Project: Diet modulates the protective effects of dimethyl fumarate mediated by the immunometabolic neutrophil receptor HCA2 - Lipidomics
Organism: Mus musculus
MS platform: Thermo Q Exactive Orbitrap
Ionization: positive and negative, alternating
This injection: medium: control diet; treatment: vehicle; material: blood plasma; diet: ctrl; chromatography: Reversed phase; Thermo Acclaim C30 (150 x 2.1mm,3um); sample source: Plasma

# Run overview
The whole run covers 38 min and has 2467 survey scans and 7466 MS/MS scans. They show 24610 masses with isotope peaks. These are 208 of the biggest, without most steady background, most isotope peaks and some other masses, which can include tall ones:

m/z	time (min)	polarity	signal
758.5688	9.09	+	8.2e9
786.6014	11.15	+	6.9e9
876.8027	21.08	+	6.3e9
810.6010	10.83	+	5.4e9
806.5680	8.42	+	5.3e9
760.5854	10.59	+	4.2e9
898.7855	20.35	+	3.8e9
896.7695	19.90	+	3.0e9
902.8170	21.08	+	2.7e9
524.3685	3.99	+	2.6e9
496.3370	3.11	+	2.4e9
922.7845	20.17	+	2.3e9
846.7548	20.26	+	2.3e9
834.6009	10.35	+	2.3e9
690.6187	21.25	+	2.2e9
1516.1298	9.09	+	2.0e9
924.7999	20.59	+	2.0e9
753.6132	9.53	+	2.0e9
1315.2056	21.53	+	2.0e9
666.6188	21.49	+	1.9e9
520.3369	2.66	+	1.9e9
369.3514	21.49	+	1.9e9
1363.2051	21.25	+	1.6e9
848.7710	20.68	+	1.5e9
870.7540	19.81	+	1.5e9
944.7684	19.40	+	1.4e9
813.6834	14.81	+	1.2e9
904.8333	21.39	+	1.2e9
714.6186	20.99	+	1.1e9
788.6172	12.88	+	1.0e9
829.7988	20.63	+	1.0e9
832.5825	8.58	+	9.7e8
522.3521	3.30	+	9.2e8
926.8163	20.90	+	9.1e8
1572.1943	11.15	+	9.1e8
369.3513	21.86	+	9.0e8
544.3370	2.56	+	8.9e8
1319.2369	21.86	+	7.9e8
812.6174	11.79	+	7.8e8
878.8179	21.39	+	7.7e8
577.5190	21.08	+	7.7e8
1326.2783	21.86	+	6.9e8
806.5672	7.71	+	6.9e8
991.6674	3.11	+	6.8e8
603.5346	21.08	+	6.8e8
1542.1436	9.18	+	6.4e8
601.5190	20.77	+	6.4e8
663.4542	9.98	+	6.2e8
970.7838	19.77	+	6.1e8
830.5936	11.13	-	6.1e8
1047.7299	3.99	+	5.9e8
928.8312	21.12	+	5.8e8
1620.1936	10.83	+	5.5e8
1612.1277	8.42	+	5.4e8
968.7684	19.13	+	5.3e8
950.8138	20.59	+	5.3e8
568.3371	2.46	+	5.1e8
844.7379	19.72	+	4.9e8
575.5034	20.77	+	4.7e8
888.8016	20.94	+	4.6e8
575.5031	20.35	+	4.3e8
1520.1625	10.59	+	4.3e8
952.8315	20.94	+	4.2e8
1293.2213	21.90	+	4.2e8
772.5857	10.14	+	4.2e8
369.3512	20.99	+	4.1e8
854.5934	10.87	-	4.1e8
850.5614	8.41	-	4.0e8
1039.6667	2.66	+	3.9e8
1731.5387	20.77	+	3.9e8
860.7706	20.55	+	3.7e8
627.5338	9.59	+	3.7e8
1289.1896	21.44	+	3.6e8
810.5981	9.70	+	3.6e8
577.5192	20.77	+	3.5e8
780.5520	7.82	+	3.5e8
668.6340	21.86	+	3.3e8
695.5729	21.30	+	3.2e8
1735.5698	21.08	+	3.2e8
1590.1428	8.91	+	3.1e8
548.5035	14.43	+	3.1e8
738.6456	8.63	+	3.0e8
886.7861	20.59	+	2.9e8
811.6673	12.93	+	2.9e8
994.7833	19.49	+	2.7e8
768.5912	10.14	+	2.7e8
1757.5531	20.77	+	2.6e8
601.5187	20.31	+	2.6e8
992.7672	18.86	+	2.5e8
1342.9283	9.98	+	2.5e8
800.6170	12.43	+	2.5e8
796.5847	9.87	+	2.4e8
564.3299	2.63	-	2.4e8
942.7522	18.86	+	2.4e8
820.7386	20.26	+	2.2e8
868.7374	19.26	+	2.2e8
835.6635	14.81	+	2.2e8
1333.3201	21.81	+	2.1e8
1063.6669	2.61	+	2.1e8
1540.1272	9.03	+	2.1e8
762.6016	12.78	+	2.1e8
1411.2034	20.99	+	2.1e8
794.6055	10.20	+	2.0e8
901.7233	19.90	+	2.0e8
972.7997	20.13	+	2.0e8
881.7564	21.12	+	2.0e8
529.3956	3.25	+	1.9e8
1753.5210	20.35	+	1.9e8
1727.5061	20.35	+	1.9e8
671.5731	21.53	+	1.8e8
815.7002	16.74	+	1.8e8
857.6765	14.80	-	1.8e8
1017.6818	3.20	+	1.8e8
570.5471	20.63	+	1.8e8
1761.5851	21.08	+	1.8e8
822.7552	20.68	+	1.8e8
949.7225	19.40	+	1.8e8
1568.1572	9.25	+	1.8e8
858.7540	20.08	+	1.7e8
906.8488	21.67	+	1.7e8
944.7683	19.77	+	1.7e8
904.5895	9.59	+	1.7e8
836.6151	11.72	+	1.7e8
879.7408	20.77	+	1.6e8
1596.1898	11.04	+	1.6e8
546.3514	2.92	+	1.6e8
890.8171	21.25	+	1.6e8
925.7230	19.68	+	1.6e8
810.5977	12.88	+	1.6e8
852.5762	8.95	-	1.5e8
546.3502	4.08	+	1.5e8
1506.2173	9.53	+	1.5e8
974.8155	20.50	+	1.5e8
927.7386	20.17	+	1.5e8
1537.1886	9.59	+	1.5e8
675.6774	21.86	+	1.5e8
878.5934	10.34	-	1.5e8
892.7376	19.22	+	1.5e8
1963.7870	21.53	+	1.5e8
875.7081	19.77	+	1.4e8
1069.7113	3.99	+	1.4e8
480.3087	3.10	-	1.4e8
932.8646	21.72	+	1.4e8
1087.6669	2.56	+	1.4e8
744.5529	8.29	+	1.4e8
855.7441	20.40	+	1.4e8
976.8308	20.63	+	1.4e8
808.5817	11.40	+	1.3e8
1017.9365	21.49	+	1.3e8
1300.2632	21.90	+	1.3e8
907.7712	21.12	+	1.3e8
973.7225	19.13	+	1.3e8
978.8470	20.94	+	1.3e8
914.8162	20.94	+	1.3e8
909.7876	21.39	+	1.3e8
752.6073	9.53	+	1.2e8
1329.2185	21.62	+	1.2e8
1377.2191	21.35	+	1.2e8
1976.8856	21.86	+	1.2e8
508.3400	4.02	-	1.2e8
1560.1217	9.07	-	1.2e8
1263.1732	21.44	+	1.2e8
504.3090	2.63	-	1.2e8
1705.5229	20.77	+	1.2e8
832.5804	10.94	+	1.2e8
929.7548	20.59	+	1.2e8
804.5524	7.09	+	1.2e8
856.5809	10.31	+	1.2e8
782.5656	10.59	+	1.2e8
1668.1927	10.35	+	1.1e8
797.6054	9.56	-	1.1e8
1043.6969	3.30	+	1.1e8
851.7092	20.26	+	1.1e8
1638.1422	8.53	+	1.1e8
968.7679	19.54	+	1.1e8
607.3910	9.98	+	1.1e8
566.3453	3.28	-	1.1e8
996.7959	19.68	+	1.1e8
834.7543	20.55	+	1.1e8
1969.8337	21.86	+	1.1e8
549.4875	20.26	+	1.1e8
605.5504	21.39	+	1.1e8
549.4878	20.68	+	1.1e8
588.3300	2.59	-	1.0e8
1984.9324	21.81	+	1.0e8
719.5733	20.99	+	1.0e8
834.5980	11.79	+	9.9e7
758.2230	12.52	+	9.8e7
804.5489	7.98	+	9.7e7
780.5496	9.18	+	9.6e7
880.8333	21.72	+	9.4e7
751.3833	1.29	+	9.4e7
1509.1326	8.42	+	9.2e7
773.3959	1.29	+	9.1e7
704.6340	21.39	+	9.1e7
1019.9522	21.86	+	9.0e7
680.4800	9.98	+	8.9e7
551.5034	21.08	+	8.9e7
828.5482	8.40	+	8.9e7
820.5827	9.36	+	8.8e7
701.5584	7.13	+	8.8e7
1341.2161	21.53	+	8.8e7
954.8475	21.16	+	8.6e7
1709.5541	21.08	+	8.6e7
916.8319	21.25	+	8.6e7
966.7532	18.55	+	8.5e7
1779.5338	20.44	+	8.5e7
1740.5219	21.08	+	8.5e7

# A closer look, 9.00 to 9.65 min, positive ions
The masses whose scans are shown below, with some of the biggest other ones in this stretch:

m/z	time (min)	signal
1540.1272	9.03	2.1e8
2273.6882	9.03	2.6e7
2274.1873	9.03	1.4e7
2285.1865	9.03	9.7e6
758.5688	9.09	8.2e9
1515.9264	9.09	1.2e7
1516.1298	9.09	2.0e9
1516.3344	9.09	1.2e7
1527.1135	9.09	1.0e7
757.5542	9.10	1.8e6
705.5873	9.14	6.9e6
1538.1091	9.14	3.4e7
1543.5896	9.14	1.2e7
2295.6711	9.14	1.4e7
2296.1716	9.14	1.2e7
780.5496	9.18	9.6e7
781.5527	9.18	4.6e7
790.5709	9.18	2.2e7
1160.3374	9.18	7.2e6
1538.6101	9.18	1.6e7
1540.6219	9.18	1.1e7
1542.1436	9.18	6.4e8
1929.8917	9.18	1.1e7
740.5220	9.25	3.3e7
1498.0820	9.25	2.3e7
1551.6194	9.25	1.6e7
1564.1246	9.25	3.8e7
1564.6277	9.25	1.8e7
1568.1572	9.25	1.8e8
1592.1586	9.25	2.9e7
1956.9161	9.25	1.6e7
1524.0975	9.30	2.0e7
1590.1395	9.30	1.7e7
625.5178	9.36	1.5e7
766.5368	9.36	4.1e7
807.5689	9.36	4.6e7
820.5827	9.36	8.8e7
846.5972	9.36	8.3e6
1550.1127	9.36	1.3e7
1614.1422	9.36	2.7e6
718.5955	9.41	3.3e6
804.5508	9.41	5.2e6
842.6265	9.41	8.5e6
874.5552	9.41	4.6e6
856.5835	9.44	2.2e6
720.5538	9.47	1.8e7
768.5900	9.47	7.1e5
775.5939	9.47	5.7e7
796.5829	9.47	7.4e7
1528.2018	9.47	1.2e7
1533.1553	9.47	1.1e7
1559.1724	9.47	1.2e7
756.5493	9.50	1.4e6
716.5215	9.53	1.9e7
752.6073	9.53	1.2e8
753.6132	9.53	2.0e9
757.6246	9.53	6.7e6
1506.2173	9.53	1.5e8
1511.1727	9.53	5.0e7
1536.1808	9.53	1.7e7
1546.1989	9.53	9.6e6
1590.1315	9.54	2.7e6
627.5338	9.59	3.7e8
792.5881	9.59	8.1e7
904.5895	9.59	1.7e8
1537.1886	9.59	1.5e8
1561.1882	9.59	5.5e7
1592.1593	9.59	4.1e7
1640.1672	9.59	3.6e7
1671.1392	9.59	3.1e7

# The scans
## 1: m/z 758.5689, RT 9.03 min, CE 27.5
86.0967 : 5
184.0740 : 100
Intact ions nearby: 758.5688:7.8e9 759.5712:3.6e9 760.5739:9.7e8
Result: Lipid PC 34:2 (C42H80NO8P, [M+H]+); chains and positions are not fixed. Estimated probability 0.99.
Peak assignments: 86.0967 C5H12N+; 184.0740 C5H15NO4P+

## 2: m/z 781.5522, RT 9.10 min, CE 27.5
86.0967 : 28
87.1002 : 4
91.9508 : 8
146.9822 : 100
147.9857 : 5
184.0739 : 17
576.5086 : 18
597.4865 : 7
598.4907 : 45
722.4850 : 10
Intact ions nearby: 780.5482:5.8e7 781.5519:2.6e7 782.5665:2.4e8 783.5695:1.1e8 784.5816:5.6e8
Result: Tentatively the lipid PC 34:2 (C42H80NO8P, [M+Na]+). What was isolated is the M+1 isotope of that ion. Estimated probability 0.68.

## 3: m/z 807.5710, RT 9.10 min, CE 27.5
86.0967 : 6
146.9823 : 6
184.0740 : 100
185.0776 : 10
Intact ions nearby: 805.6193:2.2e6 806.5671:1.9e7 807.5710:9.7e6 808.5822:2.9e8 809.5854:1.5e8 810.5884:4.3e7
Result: Likely the lipid PC 38:6 (C46H80NO8P, [M+H]+). What was isolated is the M+1 isotope of that ion. Estimated probability 0.87.

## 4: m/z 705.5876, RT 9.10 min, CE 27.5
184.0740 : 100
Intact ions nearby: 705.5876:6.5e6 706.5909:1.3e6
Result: Ion formula C39H82N2O6P+; adduct and structure open. Estimated probability 1.00.
Peak assignments: 184.0740 C5H15NO4P+

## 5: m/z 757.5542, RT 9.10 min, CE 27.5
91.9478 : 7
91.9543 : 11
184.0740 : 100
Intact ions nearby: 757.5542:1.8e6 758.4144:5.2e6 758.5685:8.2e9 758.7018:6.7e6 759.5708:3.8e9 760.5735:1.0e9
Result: Likely the lipid PC 34:3 (C42H78NO8P, [M+H]+). What was isolated is the M+1 isotope of that ion. Estimated probability 0.85. The spectrum may be mixed.

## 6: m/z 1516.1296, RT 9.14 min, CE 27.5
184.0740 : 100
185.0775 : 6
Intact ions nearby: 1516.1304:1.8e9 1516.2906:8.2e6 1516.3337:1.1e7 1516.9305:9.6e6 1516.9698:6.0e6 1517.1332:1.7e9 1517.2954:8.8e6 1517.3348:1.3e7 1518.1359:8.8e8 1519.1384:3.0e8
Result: Appears at about the same time as scan 1, and together they fit one molecule, C42H80NO8P, as [M+H]+ there and [2M+H]+ here. Lipid PC 34:2 (C42H80NO8P, [2M+H]+); chains and positions are not fixed. This ion alone may not settle the call. Estimated probability 0.92.
Peak assignments: 184.0740 C5H15NO4P+

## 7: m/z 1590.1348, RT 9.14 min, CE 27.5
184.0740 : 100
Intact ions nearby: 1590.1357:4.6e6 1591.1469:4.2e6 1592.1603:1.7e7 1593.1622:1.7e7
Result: Likely the lipid PC 36:3 (C44H82NO8P, [2M+Na]+). This ion alone may not settle the call. Estimated probability 0.85.

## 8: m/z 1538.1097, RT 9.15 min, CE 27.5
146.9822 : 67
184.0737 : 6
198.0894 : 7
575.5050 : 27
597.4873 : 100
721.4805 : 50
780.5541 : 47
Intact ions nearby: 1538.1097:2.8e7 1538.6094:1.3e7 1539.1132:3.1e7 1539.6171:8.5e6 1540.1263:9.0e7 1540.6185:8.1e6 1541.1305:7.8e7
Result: Elutes with scan 1, and the two masses fit one molecule, C42H80NO8P, as [M+H]+ there and [2M+Na]+ here. So this ion is probably C84H160N2NaO16P2+.

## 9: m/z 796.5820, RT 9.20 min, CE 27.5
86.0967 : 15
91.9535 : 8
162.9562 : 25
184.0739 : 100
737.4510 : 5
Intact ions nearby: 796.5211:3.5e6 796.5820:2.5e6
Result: Ion C45H83NO8P+, likely [M+H]+ of C45H82NO8P; structure open. Estimated probability 0.86. The spectrum may be mixed.
Peak assignments: 86.0967 C5H12N+; 184.0739 C5H15NO4P+

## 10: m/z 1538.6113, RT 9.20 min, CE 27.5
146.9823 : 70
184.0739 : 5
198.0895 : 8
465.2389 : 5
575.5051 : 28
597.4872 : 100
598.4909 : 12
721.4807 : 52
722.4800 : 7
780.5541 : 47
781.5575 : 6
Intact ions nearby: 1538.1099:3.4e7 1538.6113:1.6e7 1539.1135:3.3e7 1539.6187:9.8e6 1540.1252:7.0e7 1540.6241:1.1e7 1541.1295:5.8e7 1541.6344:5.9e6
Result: Likely multiply charged ion. This ion alone may not settle the call. Estimated probability 0.90.

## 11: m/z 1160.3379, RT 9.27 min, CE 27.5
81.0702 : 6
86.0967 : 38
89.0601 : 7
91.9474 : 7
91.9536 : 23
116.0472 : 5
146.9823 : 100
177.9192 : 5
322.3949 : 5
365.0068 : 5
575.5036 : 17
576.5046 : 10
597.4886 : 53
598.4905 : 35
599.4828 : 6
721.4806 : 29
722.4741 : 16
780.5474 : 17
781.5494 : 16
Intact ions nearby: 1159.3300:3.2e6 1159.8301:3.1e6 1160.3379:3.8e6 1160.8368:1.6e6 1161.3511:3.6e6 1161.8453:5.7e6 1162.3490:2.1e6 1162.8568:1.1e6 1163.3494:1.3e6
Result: Small ions: 89.0601 C4H9O2+, 86.0967 C5H12N+, 81.0702 C6H9+. Often a marker: 86.0967 (leucine or isoleucine immonium); isomers are possible.

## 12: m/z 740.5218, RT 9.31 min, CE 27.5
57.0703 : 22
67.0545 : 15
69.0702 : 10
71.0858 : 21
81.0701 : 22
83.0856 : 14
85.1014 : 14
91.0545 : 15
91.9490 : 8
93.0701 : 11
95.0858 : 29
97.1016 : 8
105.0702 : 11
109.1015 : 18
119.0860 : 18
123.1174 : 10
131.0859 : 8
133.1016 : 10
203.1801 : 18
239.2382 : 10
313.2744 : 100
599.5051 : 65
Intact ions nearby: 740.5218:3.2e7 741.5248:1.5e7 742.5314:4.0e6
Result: Lipid: PE 36:4 (C41H74NO8P, [M+H]+).
Peak assignments: 57.0703 C4H9+; 67.0545 C5H7+; 69.0702 C5H9+; 71.0858 C5H11+; 81.0701 C6H9+; 83.0856 C6H11+; 85.1014 C6H13+; 91.0545 C7H7+; 93.0701 C7H9+; 95.0858 C7H11+; 97.1016 C7H13+; 105.0702 C8H9+; 109.1015 C8H13+; 119.0860 C9H11+; 123.1174 C9H15+; 131.0859 C10H11+; 133.1016 C10H13+; 203.1801 C15H23+; 239.2382 C16H31O+; 313.2744 C19H37O3+; 599.5051 C39H67O4+

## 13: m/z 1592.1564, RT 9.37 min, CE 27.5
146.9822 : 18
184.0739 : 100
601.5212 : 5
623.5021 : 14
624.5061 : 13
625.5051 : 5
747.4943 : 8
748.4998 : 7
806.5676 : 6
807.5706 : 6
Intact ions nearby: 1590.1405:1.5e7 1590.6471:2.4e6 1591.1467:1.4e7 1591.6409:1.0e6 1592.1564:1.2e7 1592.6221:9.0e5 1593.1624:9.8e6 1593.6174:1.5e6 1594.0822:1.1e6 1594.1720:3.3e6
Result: Best ion formula, uncertain: C90H165N2O16P2+.
Peak assignments: 184.0739 C5H15NO4P+

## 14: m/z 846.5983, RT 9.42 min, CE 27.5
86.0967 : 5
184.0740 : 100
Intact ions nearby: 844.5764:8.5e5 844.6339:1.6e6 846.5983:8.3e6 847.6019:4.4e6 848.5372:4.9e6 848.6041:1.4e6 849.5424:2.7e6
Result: Ion C49H85NO8P+, likely [M+H]+ of C49H84NO8P; structure open. A better scan would help confirm this. Estimated probability 0.76.
Peak assignments: 86.0967 C5H12N+; 184.0740 C5H15NO4P+

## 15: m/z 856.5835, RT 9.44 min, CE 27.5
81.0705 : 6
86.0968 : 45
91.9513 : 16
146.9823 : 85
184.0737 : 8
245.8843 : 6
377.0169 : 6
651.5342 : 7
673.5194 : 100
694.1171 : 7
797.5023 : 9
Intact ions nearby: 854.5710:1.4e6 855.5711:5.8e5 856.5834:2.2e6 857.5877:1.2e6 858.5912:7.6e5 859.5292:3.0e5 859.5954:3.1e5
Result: Likely the lipid PC 40:6 (C48H84NO8P, [M+Na]+). Estimated probability 0.79.
Peak assignments: 81.0705 C6H9+; 86.0968 C5H12N+; 146.9823 C2H5NaO4P+

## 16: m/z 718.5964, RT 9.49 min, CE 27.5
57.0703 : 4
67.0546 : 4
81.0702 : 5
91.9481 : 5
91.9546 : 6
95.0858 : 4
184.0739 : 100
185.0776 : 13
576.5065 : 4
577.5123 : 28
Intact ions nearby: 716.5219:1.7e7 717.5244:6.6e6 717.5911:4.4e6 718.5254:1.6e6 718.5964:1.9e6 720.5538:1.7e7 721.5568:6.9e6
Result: Best ion formula, uncertain: C40H82N2O6P+. What was isolated is the M+1 isotope of that ion. Estimated probability 0.50.

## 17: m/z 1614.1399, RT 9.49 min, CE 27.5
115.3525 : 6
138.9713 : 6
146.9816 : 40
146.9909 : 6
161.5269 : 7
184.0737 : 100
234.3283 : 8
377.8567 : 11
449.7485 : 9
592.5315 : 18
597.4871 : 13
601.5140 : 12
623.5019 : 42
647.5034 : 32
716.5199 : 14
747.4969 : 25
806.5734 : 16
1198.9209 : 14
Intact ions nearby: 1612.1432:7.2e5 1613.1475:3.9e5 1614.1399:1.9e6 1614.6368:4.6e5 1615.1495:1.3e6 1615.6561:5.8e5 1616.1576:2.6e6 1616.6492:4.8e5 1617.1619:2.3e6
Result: Best ion formula, uncertain: C90H164N2NaO16P2+. This ion alone may not settle the call. Much of the strong signal is not assigned to this ion.

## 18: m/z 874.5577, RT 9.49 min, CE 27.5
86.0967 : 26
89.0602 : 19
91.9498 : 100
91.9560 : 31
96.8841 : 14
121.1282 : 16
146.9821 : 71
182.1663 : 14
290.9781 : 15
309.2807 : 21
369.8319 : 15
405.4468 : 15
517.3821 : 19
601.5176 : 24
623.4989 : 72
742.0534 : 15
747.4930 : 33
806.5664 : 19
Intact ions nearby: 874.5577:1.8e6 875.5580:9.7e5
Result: Small ions: 89.0602 C4H9O2+, 86.0967 C5H12N+. Often a marker: 89.0602 (polyethylene glycol unit), 86.0967 (leucine or isoleucine immonium); isomers are possible.

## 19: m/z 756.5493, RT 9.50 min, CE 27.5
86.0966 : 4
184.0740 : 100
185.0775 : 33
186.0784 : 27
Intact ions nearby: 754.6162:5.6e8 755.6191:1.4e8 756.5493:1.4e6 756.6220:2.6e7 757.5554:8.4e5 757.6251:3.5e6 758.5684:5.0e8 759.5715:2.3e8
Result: Ion C42H79NO8P+, likely [M+H]+ of C42H78NO8P; structure open. A better scan would help confirm this. Estimated probability 0.89. The spectrum may be mixed.
Peak assignments: 86.0966 C5H12N+; 184.0740 C5H15NO4P+

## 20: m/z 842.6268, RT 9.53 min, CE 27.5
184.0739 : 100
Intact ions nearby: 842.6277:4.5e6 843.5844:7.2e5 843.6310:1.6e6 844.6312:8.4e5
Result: Best ion formula, uncertain: C47H89NO9P+.
Peak assignments: 184.0739 C5H15NO4P+

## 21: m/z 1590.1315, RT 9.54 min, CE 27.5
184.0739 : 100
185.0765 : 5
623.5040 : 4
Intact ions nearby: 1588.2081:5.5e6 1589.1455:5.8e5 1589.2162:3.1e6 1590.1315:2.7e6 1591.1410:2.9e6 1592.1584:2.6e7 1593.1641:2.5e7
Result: Tentatively the lipid PC O-36:4;O (C44H82NO8P, [2M+Na]+). This ion alone may not settle the call. Estimated probability 0.51.

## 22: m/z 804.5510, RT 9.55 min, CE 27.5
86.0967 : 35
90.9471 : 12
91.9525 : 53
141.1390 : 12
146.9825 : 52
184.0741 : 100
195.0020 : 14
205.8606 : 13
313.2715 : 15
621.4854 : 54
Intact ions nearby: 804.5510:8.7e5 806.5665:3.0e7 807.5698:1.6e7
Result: Best ion formula, uncertain: C44H80NNaO8P+. Estimated probability 0.62.
Peak assignments: 86.0967 C5H12N+; 146.9825 C2H5NaO4P+

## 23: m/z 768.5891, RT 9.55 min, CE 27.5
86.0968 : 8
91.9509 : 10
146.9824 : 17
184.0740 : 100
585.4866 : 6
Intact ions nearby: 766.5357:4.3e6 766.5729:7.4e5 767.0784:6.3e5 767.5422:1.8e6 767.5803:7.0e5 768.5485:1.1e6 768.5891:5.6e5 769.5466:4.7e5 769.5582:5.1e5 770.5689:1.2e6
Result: Ion formula C44H83NO7P+; adduct and structure open. A better scan would help confirm this. Estimated probability 0.94. The spectrum may be mixed.
Peak assignments: 86.0968 C5H12N+; 184.0740 C5H15NO4P+; 585.4866 C38H65O4+

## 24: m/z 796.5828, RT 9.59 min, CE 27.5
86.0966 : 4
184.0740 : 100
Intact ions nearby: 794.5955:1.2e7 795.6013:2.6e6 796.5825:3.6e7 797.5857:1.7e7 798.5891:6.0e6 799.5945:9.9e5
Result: Best ion formula, uncertain: C45H83NO8P+.
Peak assignments: 86.0966 C5H12N+; 184.0740 C5H15NO4P+

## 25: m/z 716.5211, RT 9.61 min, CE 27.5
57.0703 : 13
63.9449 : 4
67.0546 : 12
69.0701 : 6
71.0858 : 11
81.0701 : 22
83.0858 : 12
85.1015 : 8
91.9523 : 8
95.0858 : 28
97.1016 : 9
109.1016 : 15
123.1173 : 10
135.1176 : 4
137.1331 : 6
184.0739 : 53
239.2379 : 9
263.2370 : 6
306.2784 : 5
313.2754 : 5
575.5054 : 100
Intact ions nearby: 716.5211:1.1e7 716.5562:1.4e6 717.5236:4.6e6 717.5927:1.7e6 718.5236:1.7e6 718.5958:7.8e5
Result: Ion formula C39H75NO8P+; adduct and structure open. Estimated probability 1.00. Class: Glycerophospholipids.
Peak assignments: 57.0703 C4H9+; 67.0546 C5H7+; 69.0701 C5H9+; 71.0858 C5H11+; 81.0701 C6H9+; 83.0858 C6H11+; 85.1015 C6H13+; 95.0858 C7H11+; 97.1016 C7H13+; 109.1016 C8H13+; 123.1173 C9H15+; 135.1176 C10H15+; 137.1331 C10H17+; 184.0739 C5H15NO4P+; 239.2379 C16H31O+; 263.2370 C18H31O+; 306.2784 C20H36NO+; 313.2754 C19H37O3+; 575.5054 C37H67O4+

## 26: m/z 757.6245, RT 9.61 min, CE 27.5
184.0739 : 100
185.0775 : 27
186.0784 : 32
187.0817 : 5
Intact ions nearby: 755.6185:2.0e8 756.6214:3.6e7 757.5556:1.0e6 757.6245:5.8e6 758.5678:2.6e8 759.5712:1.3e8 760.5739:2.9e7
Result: SM 38:2;O2, C43H85N2O6P, [M+H]+; sphingomyelin by its class-specific fragments. Sum composition; the individual chains are not resolved.
Peak assignments: 184.0739 C5H15NO4P+

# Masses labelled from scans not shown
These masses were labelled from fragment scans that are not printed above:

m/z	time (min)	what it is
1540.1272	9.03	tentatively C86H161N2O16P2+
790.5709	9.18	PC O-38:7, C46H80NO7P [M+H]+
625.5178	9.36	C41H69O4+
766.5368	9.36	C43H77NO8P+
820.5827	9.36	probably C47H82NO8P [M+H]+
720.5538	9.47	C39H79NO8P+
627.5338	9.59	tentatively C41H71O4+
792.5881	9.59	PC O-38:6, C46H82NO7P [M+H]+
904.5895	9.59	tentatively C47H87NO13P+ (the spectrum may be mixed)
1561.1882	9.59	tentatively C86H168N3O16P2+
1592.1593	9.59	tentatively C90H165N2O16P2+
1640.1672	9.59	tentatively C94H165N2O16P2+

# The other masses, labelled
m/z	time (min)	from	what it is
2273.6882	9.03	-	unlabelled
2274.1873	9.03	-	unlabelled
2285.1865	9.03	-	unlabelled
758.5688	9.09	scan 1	PC 34:2, C42H80NO8P [M+H]+
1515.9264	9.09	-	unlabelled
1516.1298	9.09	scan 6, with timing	probably [2M+H]+ of the molecule that gives 758.5688 (PC 34:2)
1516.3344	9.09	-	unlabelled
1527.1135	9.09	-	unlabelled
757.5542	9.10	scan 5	perhaps an isotope peak of C42H79NO8P+
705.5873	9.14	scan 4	C39H82N2O6P+
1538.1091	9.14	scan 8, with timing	probably [2M+Na]+ of the molecule that gives 758.5688 (PC 34:2)
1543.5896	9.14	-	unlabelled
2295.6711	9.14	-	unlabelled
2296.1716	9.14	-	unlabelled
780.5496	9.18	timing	probably [M+Na]+ of the molecule that gives 758.5688 (PC 34:2)
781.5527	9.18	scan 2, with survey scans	probably an isotope peak of 780.5496
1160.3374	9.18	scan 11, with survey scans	probably an isotope peak of 1159.3308
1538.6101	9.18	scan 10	probably a multiply charged ion
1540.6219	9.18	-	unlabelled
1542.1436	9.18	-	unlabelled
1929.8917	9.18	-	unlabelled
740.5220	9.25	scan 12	PE 36:4, C41H74NO8P [M+H]+
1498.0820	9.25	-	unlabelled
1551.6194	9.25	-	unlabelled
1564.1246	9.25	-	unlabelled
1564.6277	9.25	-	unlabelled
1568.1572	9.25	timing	probably [2M+H]+ of the molecule that gives 1590.1395 (likely PC 36:3)
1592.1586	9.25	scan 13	tentatively C90H165N2O16P2+
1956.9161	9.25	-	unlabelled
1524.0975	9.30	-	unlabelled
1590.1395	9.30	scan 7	likely PC 36:3, C44H82NO8P [2M+Na]+
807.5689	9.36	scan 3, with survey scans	probably an isotope peak of 806.5655
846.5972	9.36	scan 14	probably C49H84NO8P [M+H]+
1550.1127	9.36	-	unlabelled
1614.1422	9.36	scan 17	tentatively C90H164N2NaO16P2+ (the spectrum may be mixed)
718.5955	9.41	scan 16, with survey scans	probably an isotope peak of 717.5908
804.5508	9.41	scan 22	tentatively C44H80NNaO8P+
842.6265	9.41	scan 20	tentatively C47H89NO9P+
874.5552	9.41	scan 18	unlabelled
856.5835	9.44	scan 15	likely PC 40:6, C48H84NO8P [M+Na]+
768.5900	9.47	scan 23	probably C44H83NO7P+ (the spectrum may be mixed)
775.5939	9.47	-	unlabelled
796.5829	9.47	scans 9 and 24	probably C45H82NO8P [M+H]+ (the spectrum may be mixed)
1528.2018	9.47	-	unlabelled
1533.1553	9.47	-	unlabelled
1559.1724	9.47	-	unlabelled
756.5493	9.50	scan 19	probably C42H78NO8P [M+H]+ (the spectrum may be mixed)
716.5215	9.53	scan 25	C39H75NO8P+
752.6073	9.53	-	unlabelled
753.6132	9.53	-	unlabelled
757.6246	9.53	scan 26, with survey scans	probably an isotope peak of 753.6132, and not the ion that its scan alone suggests
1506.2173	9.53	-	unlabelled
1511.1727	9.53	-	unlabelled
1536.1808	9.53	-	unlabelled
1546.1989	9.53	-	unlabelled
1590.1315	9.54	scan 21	tentatively PC O-36:4;O, C44H82NO8P [2M+Na]+
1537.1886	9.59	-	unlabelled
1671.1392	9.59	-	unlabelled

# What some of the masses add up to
- At 9.09 min, 4 masses probably come from one molecule, PC 34:2 (C42H80NO8P): 758.5688 [M+H]+, 780.5496 [M+Na]+, 1516.1298 [2M+H]+ and 1538.1091 [2M+Na]+.
- At 9.30 min, 2 masses probably come from one molecule, likely PC 36:3 (C44H82NO8P): 1590.1395 [2M+Na]+ and 1568.1572 [2M+H]+.